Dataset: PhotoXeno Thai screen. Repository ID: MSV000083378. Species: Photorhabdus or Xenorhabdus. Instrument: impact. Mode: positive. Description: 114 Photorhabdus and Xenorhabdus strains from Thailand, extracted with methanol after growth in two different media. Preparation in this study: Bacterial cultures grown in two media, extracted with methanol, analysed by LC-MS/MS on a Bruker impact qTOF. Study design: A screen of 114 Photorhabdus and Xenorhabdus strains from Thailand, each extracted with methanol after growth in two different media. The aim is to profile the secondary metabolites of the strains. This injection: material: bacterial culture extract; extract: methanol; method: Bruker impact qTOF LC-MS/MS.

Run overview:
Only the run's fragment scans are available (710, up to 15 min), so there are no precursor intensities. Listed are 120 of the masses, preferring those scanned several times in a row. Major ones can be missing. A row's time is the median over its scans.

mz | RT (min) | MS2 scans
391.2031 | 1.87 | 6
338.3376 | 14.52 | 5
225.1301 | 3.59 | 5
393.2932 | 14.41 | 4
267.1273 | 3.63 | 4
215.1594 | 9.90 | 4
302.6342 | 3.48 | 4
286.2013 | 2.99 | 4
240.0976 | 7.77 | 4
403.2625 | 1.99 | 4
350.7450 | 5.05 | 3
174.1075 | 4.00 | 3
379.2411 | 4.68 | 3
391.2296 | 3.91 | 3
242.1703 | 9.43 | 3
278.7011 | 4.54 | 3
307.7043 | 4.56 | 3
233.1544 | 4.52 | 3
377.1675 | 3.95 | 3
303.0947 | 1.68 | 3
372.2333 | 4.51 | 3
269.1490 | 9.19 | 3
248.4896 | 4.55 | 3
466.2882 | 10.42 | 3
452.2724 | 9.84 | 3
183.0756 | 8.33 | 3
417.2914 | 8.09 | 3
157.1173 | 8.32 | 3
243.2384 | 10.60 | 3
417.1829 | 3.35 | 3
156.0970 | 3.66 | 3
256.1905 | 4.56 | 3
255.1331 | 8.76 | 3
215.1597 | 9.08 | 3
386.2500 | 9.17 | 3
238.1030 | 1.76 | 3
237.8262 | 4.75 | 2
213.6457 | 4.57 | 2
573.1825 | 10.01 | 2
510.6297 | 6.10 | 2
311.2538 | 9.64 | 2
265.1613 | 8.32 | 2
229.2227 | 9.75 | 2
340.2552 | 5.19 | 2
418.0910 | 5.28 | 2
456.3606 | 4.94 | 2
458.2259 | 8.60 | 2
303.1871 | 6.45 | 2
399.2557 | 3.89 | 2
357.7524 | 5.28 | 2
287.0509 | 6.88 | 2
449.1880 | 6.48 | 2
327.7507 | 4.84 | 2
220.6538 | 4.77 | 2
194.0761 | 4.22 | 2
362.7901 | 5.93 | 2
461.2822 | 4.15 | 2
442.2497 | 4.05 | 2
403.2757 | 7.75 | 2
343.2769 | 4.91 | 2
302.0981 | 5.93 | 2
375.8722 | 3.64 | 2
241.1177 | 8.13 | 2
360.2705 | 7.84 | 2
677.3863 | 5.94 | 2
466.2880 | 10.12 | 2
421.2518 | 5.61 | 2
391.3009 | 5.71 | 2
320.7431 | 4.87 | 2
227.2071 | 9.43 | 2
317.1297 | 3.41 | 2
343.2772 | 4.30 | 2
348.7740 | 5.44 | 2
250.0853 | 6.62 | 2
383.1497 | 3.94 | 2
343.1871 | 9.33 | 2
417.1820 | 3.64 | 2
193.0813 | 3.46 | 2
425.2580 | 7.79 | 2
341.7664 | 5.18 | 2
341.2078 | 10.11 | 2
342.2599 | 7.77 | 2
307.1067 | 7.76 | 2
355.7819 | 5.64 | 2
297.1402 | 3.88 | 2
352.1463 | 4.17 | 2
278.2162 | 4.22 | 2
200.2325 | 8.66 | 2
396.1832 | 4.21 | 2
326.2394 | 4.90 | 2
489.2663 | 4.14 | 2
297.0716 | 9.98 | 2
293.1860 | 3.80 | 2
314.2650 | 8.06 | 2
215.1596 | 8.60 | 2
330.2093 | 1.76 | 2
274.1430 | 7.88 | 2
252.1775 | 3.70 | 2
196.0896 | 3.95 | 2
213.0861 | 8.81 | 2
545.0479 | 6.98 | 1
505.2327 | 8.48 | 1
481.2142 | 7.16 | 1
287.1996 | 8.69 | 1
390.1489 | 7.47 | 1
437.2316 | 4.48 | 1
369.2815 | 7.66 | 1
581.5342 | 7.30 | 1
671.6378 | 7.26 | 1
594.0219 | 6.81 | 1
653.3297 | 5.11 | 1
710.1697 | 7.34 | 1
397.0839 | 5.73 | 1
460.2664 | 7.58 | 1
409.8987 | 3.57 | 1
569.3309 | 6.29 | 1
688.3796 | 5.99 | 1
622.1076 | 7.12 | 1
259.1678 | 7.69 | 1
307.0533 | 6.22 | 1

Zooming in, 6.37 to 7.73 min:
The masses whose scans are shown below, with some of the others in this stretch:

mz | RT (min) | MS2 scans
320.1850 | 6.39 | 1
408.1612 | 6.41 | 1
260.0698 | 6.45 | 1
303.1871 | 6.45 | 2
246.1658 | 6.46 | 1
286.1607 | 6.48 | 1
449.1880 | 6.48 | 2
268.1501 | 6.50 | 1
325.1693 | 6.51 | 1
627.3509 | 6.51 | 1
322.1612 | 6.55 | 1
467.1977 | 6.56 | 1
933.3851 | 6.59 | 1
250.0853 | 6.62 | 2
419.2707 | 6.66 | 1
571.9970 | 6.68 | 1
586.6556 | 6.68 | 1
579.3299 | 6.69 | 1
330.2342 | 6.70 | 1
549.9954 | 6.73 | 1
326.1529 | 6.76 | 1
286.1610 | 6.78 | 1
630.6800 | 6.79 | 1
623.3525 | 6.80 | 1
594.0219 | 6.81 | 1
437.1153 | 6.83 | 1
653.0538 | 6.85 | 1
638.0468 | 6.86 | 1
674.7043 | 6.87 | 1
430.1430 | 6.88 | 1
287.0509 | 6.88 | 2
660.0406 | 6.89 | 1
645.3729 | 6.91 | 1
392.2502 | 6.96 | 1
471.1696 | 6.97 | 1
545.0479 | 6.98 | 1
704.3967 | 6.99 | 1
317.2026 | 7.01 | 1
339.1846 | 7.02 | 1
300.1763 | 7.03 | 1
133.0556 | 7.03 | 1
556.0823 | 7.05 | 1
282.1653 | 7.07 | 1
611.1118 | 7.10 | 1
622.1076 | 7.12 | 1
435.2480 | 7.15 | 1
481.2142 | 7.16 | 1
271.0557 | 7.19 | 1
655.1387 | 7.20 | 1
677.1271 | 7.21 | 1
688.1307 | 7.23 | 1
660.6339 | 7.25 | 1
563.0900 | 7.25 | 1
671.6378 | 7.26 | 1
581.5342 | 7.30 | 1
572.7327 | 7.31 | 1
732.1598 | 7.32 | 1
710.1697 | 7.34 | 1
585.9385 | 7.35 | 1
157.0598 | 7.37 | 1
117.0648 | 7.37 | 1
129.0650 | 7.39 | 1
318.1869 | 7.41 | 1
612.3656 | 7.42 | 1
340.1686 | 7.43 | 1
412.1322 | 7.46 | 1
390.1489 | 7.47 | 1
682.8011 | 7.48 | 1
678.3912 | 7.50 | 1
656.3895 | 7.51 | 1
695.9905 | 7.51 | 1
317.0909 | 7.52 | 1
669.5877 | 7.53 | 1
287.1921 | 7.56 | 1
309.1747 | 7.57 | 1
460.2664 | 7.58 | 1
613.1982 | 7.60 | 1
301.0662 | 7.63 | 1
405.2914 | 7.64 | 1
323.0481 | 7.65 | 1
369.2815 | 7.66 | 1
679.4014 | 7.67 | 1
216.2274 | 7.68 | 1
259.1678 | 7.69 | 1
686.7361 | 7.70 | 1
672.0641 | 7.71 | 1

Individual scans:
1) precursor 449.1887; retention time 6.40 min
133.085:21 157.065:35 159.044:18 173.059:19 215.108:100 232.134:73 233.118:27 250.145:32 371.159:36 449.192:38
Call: The ion is C22H29N2O8+. Another ion of the same compound would help confirm this. (p = 0.97).
Peak assignments: 133.085: C6H13O3+ | 157.065: C11H9O+ | 159.044: C10H7O2+ | 173.059: C11H9O2+ | 215.108: C14H15O2+ | 232.134: C14H18NO2+ | 371.159: C20H23N2O5+ (C2H6O3 lost) | 449.192: precursor

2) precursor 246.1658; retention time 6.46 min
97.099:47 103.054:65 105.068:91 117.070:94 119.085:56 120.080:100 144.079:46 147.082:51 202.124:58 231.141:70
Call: Fragments with one fitting formula: 97.099 C7H13+. Ranked ion formulas (unconfirmed): C12H24NO4+ 0.11.

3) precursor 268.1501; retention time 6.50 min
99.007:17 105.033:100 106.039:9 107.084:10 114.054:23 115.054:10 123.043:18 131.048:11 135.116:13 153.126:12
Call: Ranked ion formulas (unconfirmed): C14H22NO4+ 0.27.

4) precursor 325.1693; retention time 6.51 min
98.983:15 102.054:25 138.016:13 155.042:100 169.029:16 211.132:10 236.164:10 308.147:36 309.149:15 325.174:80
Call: C14H26N2NaO5+; most likely C14H26N2O5 as [M+Na]+. No structure assigned. (p = 0.90). Likely class: Carboxylic acids and derivatives.
Structure candidates for C14H26N2O5 [M+Na]+, most likely first: 3-hydroxydecanoyl asparagine, CCCCCCCC(O)CC(=O)NC(CC(N)=O)C(=O)O (in silico), p=15% | something else, p=85%
Peak assignments: 102.054: C4H8NO2+ | 138.016: C4H5NNaO3+ | 155.042: C4H8N2NaO3+ | 211.132: C12H19O3+ | 236.164: C14H22NO2+ | 308.147: C14H23NNaO5+ (NH3 lost) | 325.174: precursor

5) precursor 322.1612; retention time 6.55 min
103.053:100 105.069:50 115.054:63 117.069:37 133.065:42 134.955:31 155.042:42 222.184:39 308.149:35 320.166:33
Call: Unassigned.

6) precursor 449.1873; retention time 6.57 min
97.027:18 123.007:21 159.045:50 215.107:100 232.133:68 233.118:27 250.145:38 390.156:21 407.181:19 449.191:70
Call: [M+H]+ of C22H28N2O8; a weak lead is CC(=O)NC1CC(=O)OC1C(O)C(=O)NC(CC(C)C)C1Cc2cccc(O)c2C(=O)O1 or something close to it. (p = 0.52).
Structure candidates for C22H28N2O8 [M+H]+, most likely first: CC(=O)NC1CC(=O)OC1C(O)C(=O)NC(CC(C)C)C1Cc2cccc(O)c2C(=O)O1, p=42% | something else, p=58%
Peak assignments: 97.027: C5H5O2+ | 159.045: C10H7O2+ | 215.107: C14H15O2+ | 232.133: C14H18NO2+ | 390.156: C20H24NO7+ (C2H5NO lost) | 407.181: C20H27N2O7+ (C2H2O lost) | 449.191: precursor

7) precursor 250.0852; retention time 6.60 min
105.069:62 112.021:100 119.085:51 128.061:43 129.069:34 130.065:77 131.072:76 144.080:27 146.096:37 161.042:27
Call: Tentative composition C13H16NO2S+. This scan alone may not settle the call. (p = 0.64).
Peak assignments: 105.069: C8H9+ | 112.021: C5H6NS+ | 119.085: C9H11+ | 129.069: C10H9+ | 130.065: C9H8N+ | 144.080: C10H10N+ | 146.096: C10H12N+ | 161.042: C10H9S+ (C3H7NO2 lost)

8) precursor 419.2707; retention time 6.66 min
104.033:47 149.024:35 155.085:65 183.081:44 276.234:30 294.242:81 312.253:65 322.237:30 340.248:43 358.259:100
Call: Fragments with one fitting formula: 104.033 C3H6NO3+. Ranked ion formulas (unconfirmed): C20H39N2O7+ 0.12.

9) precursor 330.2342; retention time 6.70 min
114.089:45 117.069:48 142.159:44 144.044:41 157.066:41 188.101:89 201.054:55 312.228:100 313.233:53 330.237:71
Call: Fragments with one fitting formula: 142.159 C9H20N+.

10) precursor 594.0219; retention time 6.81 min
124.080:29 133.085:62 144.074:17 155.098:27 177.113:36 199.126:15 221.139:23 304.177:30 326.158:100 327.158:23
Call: Fragments with one fitting formula: 144.074 C5H10N3O2+.

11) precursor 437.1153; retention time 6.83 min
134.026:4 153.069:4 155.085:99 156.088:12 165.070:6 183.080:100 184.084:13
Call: Ranked ion formulas (unconfirmed): C21H22N2NaO5S+ 0.15.

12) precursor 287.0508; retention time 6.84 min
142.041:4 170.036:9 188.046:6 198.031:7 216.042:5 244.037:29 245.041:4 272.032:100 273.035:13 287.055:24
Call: Ranked ion formulas (unconfirmed): C15H11O6+ 0.37.

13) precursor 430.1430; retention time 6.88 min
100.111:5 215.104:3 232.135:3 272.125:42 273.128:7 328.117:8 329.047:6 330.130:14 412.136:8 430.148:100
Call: Neutral losses: H2O to 412.136. Ranked ion formulas (unconfirmed): C17H24N3O10+ 0.73; C20H25NNaO8+ 0.18. The first would be C17H23N3O10 as [M+H]+. If C17H24N3O10+: fragment formulas: 412.136 C17H22N3O9+, 330.130 C13H20N3O7+, 329.047 C13H13O10+, 215.104 C14H15O2+, 100.111 C6H14N+.

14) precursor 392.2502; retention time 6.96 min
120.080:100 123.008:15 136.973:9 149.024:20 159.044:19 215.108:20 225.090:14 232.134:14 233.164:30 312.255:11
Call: [M+H]+ of C21H33N3O4; a weak lead is Phe-Leu-Ile, CCC(C)C(NC(=O)C(CC(C)C)NC(=O)C(N)Cc1ccccc1)C(=O)O or something close to it. This scan alone may not settle the call. (p = 0.50).
Structure candidates for C21H33N3O4 [M+H]+, most likely first: Phe-Leu-Ile, CCC(C)C(NC(=O)C(CC(C)C)NC(=O)C(N)Cc1ccccc1)C(=O)O, p=6% | Phe-Leu-Leu, CC(C)CC(NC(=O)C(CC(C)C)NC(=O)C(N)Cc1ccccc1)C(=O)O, p=4% | Phe-Ile-Ile, CCC(C)C(NC(=O)C(NC(=O)C(N)Cc1ccccc1)C(C)CC)C(=O)O, p=4% | something else, p=86%
Peak assignments: 120.080: C8H10N+ | 149.024: C8H5O3+ | 159.044: C10H7O2+ | 215.108: C14H15O2+ | 232.134: C14H18NO2+ | 233.164: C14H21N2O+

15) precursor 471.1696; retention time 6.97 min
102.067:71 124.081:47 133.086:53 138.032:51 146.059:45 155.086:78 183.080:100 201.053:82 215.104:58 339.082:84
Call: Not annotated.

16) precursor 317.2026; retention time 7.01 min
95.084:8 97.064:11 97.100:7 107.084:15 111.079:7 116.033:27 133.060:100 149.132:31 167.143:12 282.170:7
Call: C15H29N2O5+; most likely C15H28N2O5 as [M+H]+. No structure assigned. Another ion of the same compound would help confirm this. (p = 0.85).
Peak assignments: 95.084: C7H11+ | 97.064: C6H9O+ | 97.100: C7H13+ | 107.084: C8H11+ | 111.079: C7H11O+ | 116.033: C4H6NO3+ | 133.060: C4H9N2O3+ | 149.132: C11H17+ | 167.143: C11H19O+ | 282.170: C15H24NO4+ (H2O + NH3 lost)

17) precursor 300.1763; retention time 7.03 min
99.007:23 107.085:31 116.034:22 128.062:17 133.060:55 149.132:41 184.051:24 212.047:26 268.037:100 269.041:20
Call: Fragments with one fitting formula: 149.132 C11H17+.

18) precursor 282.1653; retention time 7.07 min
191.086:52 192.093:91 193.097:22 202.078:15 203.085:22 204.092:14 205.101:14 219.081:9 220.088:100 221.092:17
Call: The ion is C13H25NNaO4+. Another ion of the same compound would help confirm this. Some main peaks are unassigned, so the spectrum may be mixed.

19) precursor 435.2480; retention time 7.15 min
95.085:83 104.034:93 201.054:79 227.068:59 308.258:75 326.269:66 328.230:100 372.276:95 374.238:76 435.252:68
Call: Ranked ion formulas (unconfirmed): C20H39N2O6S+ 0.08.

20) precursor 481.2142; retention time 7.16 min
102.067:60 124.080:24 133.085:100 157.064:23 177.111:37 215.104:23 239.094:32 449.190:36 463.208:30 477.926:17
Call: Neutral losses: H2O to 463.208, CH4O to 449.190.

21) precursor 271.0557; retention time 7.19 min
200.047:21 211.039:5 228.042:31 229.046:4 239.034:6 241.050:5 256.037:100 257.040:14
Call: Ranked ion formulas (unconfirmed): C15H11O5+ 0.24.

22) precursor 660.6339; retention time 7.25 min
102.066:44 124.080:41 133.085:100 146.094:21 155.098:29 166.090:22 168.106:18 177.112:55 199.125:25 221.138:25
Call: Ranked ion formulas (unconfirmed): C42H82N3O2+ 0.33.

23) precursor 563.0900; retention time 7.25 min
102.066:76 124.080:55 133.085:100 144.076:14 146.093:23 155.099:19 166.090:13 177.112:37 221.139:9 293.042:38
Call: Tentative composition C30H20NaO10+. Another ion of the same compound would help confirm this.

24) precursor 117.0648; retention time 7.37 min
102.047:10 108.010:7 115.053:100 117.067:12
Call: Tentative composition C4H9N2O2+. Some main peaks are unassigned, so the spectrum may be mixed.

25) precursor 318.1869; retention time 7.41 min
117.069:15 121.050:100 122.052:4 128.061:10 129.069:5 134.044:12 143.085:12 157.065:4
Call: Tentative composition C15H28NO6+. This scan alone may not settle the call. (p = 0.73).
Structure candidates for C15H27NO6 [M+H]+, most likely first: 3-hydroxyundecanoyl aspartic acid, CCCCCCCCC(O)CC(=O)NC(CC(=O)O)C(=O)O (in silico), p=12% | something else, p=88%
Peak assignments: 117.069: C9H9+ | 121.050: C4H9O4+ | 129.069: C10H9+ | 134.044: C4H8NO4+ | 143.085: C11H11+ | 157.065: C11H9O+

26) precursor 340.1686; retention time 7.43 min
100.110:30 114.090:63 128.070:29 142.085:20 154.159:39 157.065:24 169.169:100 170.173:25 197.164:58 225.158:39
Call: Fragments with one fitting formula: 169.169 C10H21N2+, 154.159 C10H20N+, 100.110 C6H14N+.

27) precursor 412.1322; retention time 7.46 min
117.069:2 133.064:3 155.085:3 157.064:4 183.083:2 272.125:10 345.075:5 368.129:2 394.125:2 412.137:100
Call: Tentatively AI-77-F, CC(C)CC(NC(=O)C(O)C1C=CC(=O)O1)C1Cc2cccc(O)c2C(=O)O1 (C20H23NO7, [M+Na]+). This scan alone may not settle the call. (p = 0.54).
Structure candidates for C20H23NO7 [M+Na]+, most likely first: AI-77-F, CC(C)CC(NC(=O)C(O)C1C=CC(=O)O1)C1Cc2cccc(O)c2C(=O)O1, p=54% | something else, p=46%
Peak assignments: 117.069: C9H9+ | 133.064: C9H9O+ | 155.085: C12H11+ | 157.064: C11H9O+ | 394.125: C20H21NNaO6+ (H2O lost) | 412.137: precursor

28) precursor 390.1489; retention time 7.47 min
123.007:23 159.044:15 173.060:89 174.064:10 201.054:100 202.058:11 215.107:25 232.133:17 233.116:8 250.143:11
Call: Comes out with scan 27, and together they fit one molecule, C20H23NO7, as [M+Na]+ there and [M+H]+ here. That would make the ion C20H24NO7+.
Peak assignments: 159.044: C10H7O2+ | 173.060: C11H9O2+ | 201.054: C12H9O3+ | 215.107: C14H15O2+ | 232.133: C14H18NO2+ | 233.116: C14H17O3+ | 250.143: C14H20NO3+

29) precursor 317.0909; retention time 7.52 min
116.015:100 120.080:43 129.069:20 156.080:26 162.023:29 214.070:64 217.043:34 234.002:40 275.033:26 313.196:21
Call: Fragments with one fitting formula: 156.080 C11H10N+.

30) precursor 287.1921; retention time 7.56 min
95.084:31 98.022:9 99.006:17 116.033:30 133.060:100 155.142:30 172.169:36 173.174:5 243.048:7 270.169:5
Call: Tentative composition C14H27N2O4+. This scan alone may not settle the call. (p = 0.69).
Structure candidates for C14H26N2O4 [M+H]+, most likely first: Asn-C10:0, CCCCCCCCCC(=O)NC(CC(N)=O)C(=O)O (in silico), p=7% | something else, p=93%
Peak assignments: 95.084: C7H11+ | 98.022: C4H4NO2+ | 99.006: C4H3O3+ | 116.033: C4H6NO3+ | 133.060: C4H9N2O3+ | 155.142: C10H19O+ | 172.169: C10H22NO+ | 270.169: C14H24NO4+ (NH3 lost)

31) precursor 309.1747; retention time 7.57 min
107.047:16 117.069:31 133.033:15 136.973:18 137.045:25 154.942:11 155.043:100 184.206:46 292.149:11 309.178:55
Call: Tentative composition C14H26N2NaO4+. Another ion of the same compound would help confirm this. (p = 0.56).
Peak assignments: 117.069: C9H9+ | 184.206: C12H26N+ | 292.149: C14H23NNaO4+ (NH3 lost) | 309.178: precursor

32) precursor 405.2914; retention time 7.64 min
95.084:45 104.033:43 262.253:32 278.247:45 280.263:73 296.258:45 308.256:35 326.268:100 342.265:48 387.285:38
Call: C20H41N2O6+; most likely C20H40N2O6 as [M+H]+. No structure assigned. (p = 0.73).
Peak assignments: 95.084: C7H11+ | 104.033: C3H6NO3+ | 262.253: C18H32N+ | 278.247: C18H32NO+ | 280.263: C18H34NO+ | 296.258: C18H34NO2+ | 308.256: C19H34NO2+ | 326.268: C19H36NO3+ (CH5NO3 lost) | 342.265: C19H36NO4+ (CH5NO2 lost) | 387.285: C20H39N2O5+ (H2O lost)

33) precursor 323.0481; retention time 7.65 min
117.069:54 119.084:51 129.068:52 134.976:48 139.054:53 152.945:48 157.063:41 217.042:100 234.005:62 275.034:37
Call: Tentative composition C16H12NaO6+. Another ion of the same compound would help confirm this. Some main peaks are unassigned, so the spectrum may be mixed.

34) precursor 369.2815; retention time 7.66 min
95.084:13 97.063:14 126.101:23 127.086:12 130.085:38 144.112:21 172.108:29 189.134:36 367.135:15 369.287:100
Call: C19H37N4O3+; most likely C19H36N4O3 as [M+H]+. No structure assigned. This scan alone may not settle the call. (p = 0.72).
Peak assignments: 95.084: C7H11+ | 97.063: C6H9O+ | 126.101: C6H12N3+ | 127.086: C6H11N2O+ | 130.085: C6H12NO2+ | 144.112: C6H14N3O+ | 189.134: C7H17N4O2+ | 369.287: precursor

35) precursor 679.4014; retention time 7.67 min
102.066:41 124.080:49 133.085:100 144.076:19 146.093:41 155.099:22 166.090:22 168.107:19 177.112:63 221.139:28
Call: Tentatively HO-PEG15-OH, OCCOCCOCCOCCOCCOCCOCCOCCOCCOCCOCCOCCOCCOCCOCCO (C30H62O16, [M+H]+). (p = 0.61).
Structure candidates for C30H62O16 [M+H]+, most likely first: HO-PEG15-OH, OCCOCCOCCOCCOCCOCCOCCOCCOCCOCCOCCOCCOCCOCCOCCO, p=61% | something else, p=39%
Peak assignments: 133.085: C6H13O3+ | 177.112: C8H17O4+ | 221.139: C10H21O5+

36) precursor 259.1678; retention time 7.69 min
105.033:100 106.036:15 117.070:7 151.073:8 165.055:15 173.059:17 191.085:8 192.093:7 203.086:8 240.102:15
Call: C17H23O2+; most likely C17H22O2 as [M+H]+. No structure assigned. (p = 0.82).
Structure candidates for C17H22O2 [M+H]+, most likely first: 3,7-dimethylocta-1,6-dien-3-yl benzoate, C=CC(C)(CCC=C(C)C)OC(=O)c1ccccc1, p=33% | something else, p=67%
Peak assignments: 105.033: C7H5O+ | 117.070: C9H9+ | 151.073: C9H11O2+ | 173.059: C11H9O2+ (C6H14 lost)

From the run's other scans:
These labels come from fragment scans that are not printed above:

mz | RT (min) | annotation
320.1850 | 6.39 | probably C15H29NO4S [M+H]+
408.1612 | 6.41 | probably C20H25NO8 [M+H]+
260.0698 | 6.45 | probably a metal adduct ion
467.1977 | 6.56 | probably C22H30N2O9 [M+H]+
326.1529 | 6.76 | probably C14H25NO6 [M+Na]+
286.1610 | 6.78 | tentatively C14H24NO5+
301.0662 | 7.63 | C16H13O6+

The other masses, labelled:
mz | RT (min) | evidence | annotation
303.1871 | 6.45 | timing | probably [M+H]+ of the molecule that gives 325.1693 (C14H26N2O5)
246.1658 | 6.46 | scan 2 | unassigned
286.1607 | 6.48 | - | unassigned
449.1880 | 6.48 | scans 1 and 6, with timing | tentatively CC(=O)NC1CC(=O)OC1C(O)C(=O)NC(CC(C)C)C1Cc2cccc(O)c2C(=O)O1 or an isomer, C22H28N2O8 [M+H]+, though it may just be [M+H-H2O]+ of the molecule that gives 467.1977 (C22H30N2O9)
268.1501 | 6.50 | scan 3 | unassigned
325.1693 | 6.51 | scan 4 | probably C14H26N2O5 [M+Na]+
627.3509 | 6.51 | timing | probably [2M+Na]+ of the molecule that gives 325.1693 (C14H26N2O5)
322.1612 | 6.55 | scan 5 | unassigned
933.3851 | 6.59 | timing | probably [2M+H]+ of the molecule that gives 467.1977 (C22H30N2O9)
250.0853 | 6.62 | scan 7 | tentatively C13H16NO2S+
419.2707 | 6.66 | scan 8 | unassigned
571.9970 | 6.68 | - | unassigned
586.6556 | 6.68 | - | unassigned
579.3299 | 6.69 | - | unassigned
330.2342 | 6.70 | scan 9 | unassigned
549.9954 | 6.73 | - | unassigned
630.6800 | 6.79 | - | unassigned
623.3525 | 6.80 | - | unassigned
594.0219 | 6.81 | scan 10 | unassigned
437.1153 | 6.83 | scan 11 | unassigned
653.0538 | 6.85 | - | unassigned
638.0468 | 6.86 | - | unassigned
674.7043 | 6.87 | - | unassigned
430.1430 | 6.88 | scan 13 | unassigned
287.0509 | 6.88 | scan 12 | unassigned
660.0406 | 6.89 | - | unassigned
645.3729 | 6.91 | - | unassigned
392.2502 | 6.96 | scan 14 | tentatively Phe-Leu-Ile or an isomer, C21H33N3O4 [M+H]+
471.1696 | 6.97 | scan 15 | unassigned
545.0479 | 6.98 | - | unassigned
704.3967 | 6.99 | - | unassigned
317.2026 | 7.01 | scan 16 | probably C15H28N2O5 [M+H]+
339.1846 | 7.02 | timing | probably [M+Na]+ of the molecule that gives 317.2026 (C15H28N2O5)
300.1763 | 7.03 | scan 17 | unassigned
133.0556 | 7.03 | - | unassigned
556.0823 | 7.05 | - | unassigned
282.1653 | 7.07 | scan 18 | probably C13H25NNaO4+ (the spectrum may be mixed)
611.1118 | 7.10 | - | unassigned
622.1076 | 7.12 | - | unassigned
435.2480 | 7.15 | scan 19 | unassigned
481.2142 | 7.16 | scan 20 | unassigned
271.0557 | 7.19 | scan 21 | unassigned
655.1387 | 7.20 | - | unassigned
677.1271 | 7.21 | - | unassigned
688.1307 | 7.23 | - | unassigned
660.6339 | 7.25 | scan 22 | unassigned
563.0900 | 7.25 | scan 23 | tentatively C30H20NaO10+
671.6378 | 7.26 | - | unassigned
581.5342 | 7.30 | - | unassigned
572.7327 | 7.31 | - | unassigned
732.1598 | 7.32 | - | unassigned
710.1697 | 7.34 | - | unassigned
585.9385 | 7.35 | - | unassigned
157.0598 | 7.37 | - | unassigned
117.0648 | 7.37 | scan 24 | tentatively C4H9N2O2+ (the spectrum may be mixed)
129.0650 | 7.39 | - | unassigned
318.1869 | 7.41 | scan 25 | tentatively C15H28NO6+
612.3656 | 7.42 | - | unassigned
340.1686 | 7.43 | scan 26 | unassigned
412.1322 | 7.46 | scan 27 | tentatively AI-77-F, C20H23NO7 [M+Na]+
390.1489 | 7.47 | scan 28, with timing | probably [M+H]+ of the molecule that gives 412.1322 (tentatively AI-77-F)
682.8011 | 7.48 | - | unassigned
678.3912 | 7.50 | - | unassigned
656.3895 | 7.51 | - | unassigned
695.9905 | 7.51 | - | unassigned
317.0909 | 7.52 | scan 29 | unassigned
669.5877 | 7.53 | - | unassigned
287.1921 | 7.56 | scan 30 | tentatively C14H27N2O4+
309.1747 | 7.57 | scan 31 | tentatively C14H26N2NaO4+
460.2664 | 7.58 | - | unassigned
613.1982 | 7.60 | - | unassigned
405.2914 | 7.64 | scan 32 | probably C20H40N2O6 [M+H]+
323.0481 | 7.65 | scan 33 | tentatively C16H12NaO6+ (the spectrum may be mixed)
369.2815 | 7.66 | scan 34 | probably C19H36N4O3 [M+H]+
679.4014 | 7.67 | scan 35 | tentatively HO-PEG15-OH, C30H62O16 [M+H]+, usually a lab contaminant
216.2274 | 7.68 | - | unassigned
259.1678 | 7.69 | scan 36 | probably C17H22O2 [M+H]+
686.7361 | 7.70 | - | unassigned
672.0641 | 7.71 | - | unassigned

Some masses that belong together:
- At 6.51 min, 3 masses probably come from one molecule, C14H26N2O5: 325.1693 [M+Na]+, 303.1871 [M+H]+ and 627.3509 [2M+Na]+.
- At 6.56 min, 2 masses probably come from one molecule, C22H30N2O9: 467.1977 [M+H]+ and 933.3851 [2M+H]+.
- At 7.01 min, 2 masses probably come from one molecule, C15H28N2O5: 317.2026 [M+H]+ and 339.1846 [M+Na]+.
- At 7.46 min, 2 masses probably come from one molecule, tentatively AI-77-F (C20H23NO7): 412.1322 [M+Na]+ and 390.1489 [M+H]+.